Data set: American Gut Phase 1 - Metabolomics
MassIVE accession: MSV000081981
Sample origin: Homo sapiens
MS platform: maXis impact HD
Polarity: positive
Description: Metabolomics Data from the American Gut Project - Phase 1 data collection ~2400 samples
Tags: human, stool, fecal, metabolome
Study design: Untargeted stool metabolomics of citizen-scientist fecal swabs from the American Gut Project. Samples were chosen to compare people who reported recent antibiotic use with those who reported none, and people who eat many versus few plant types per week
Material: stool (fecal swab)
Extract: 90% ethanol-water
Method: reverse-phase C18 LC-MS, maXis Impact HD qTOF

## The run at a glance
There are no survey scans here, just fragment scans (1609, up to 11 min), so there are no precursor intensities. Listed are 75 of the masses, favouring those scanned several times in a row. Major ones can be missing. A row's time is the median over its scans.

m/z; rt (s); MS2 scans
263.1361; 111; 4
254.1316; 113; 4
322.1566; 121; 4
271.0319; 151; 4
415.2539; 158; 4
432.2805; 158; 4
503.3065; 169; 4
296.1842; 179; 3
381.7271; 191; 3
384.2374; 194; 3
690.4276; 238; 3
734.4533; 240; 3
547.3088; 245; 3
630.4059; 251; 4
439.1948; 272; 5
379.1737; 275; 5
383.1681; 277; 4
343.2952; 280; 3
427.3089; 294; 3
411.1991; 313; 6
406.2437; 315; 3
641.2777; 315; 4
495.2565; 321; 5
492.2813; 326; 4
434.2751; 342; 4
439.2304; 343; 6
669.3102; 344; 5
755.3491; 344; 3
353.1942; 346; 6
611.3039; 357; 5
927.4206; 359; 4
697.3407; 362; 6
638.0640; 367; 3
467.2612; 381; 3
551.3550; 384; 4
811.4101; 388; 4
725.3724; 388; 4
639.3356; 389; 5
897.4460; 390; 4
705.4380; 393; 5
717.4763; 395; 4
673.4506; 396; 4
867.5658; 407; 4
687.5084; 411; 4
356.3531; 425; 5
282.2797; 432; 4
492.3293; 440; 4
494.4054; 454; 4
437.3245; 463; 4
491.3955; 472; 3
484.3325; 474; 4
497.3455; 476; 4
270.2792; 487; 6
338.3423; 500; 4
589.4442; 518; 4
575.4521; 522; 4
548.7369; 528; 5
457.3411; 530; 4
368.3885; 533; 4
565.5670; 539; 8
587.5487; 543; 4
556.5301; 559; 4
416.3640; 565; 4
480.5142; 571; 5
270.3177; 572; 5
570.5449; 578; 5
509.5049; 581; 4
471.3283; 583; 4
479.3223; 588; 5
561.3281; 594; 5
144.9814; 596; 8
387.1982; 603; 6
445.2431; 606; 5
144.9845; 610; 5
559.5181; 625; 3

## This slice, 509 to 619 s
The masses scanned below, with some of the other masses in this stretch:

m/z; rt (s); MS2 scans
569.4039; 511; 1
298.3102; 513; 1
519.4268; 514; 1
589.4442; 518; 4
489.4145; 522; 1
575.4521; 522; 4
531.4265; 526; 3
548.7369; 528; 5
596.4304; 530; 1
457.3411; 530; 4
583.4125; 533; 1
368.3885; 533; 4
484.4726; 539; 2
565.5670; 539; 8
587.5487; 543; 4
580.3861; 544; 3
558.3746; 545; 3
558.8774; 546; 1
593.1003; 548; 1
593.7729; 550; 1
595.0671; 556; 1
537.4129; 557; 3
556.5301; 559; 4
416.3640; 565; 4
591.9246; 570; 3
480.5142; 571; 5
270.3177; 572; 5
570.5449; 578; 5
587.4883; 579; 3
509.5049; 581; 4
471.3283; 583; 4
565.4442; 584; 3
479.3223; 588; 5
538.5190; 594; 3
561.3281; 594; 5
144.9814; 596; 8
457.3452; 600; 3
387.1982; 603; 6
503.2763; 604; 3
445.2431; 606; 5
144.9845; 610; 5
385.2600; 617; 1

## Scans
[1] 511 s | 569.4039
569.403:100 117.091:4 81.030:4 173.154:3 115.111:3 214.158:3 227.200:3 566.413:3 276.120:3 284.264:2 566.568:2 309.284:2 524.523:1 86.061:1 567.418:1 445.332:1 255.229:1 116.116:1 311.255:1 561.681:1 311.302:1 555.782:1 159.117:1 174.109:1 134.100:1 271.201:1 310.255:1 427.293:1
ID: Ion formula probably C30H58NaO8+. A better scan would help confirm this.

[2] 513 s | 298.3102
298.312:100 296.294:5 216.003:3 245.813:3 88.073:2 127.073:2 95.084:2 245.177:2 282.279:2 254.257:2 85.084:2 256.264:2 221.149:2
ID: Ion formula probably C19H40NO+.

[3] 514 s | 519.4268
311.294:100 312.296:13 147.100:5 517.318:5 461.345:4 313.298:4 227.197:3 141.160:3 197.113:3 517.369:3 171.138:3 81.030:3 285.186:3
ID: Ranked ion formulas (unconfirmed): C30H55N4O3+, score 0.13.

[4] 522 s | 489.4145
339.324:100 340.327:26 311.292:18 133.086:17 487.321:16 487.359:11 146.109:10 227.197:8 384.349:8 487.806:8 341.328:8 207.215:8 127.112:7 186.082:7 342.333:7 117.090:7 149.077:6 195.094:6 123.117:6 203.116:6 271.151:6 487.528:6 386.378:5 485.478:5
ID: Ion formula probably C28H57O6+. Confidence 0.64.
Possible structures for C28H56O6 [M+H]+ (probability): CCCCCCCCC=CCCCCCCCCOCCOCCOCCOCCOCCO: 12%; none of these: 88%
Annotated peaks: m/z 339.324 C22H43O2+; m/z 311.292 C20H39O2+; m/z 127.112 C8H15O+; m/z 123.117 C9H15+; m/z 117.090 C6H13O2+

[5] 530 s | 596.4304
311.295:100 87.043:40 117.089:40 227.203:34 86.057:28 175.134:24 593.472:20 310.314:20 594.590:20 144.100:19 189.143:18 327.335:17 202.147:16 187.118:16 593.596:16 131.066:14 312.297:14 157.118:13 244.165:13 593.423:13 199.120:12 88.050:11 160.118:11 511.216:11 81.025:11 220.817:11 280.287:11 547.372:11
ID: By mass alone: 87.043 C4H7O2+.

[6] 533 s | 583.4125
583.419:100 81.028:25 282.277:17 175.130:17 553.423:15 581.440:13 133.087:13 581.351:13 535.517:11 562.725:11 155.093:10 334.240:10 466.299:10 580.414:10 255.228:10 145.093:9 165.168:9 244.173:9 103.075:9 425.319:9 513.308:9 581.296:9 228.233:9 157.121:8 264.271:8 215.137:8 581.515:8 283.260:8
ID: By mass alone: 103.075 C5H11O2+.

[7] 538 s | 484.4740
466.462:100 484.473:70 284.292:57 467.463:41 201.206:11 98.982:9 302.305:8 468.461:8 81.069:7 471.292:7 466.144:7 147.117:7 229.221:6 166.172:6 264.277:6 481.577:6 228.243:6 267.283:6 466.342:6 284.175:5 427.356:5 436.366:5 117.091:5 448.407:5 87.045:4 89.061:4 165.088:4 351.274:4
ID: C30H62NO3+; most likely C30H61NO3 as [M+H]+. No structure assigned.

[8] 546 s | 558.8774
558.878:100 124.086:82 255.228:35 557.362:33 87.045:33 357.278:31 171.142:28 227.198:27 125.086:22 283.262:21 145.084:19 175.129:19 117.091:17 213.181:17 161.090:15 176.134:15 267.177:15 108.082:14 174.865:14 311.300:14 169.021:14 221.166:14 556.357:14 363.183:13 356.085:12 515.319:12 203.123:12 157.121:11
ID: By mass alone: 124.086 C6H10N3+, 117.091 C6H13O2+, 87.045 C4H7O2+.

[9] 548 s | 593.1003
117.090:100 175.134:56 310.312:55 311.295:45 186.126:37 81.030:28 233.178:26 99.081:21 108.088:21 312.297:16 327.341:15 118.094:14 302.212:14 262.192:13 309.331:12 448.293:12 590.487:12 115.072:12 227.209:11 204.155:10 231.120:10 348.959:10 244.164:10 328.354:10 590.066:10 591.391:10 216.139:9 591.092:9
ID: By mass alone: 99.081 C6H11O+.

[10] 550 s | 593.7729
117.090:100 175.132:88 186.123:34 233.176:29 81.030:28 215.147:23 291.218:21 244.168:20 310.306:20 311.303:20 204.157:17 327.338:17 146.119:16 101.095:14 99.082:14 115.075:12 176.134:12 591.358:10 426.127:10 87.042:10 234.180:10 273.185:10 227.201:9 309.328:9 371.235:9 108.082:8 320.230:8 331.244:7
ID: By mass alone: 108.082 C7H10N+.

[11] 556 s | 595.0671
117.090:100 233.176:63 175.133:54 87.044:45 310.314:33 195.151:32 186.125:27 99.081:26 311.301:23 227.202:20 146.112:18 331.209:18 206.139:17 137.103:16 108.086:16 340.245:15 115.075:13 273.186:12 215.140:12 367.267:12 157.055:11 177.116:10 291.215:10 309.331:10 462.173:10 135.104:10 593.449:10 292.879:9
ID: By mass alone: 99.081 C6H11O+, 87.044 C4H7O2+.

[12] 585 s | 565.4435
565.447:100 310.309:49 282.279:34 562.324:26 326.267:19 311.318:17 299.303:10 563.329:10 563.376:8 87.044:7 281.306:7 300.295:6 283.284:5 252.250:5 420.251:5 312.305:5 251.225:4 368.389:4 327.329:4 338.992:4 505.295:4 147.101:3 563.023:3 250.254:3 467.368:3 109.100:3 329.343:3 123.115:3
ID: Ion formula probably C32H62NaO6+. Another ion of the same compound would help confirm this.

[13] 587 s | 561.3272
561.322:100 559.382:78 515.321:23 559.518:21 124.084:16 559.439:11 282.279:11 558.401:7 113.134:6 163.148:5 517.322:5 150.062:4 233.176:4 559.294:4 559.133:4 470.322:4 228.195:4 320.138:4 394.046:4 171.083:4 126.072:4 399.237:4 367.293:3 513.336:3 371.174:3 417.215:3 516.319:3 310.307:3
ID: Precursor loses CH2O2 to 515.321. By mass alone: 163.148 C12H19+.

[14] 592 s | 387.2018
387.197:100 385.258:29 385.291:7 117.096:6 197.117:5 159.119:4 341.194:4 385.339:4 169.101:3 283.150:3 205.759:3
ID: Precursor loses CH2O2 to 341.194. By mass alone: 169.101 C13H13+.

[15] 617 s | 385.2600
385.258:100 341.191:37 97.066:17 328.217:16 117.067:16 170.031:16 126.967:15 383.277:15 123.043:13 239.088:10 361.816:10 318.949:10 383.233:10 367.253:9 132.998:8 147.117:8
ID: By mass alone: 147.117 C11H15+, 97.066 C6H9O+.

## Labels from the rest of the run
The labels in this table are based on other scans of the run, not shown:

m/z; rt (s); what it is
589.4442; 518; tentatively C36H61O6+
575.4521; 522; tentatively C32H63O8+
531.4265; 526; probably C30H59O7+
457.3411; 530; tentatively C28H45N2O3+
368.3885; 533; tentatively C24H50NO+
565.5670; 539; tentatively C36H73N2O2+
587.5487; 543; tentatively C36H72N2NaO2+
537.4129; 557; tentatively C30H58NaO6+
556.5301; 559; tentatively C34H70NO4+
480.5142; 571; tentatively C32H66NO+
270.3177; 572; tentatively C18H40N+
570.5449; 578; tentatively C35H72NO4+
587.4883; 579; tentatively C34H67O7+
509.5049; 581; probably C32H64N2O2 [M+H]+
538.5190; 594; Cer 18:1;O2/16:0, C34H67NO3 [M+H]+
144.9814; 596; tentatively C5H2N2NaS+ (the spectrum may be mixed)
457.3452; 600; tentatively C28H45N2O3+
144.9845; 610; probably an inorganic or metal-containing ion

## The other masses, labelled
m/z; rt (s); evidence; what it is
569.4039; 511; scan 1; tentatively C30H58NaO8+
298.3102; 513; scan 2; tentatively C19H40NO+
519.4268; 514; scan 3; unknown
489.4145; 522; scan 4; tentatively C28H57O6+
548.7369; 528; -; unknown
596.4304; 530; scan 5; unknown
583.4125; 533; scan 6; unknown
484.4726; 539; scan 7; probably C30H61NO3 [M+H]+
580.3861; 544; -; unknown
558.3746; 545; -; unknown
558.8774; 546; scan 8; unknown
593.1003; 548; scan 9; unknown
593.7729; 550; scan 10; unknown
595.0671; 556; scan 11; unknown
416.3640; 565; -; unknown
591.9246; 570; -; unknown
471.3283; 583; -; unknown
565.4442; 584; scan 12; tentatively C32H62NaO6+
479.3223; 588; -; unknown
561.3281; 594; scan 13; unknown
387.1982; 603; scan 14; unknown
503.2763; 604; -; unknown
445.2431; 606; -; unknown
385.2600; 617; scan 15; unknown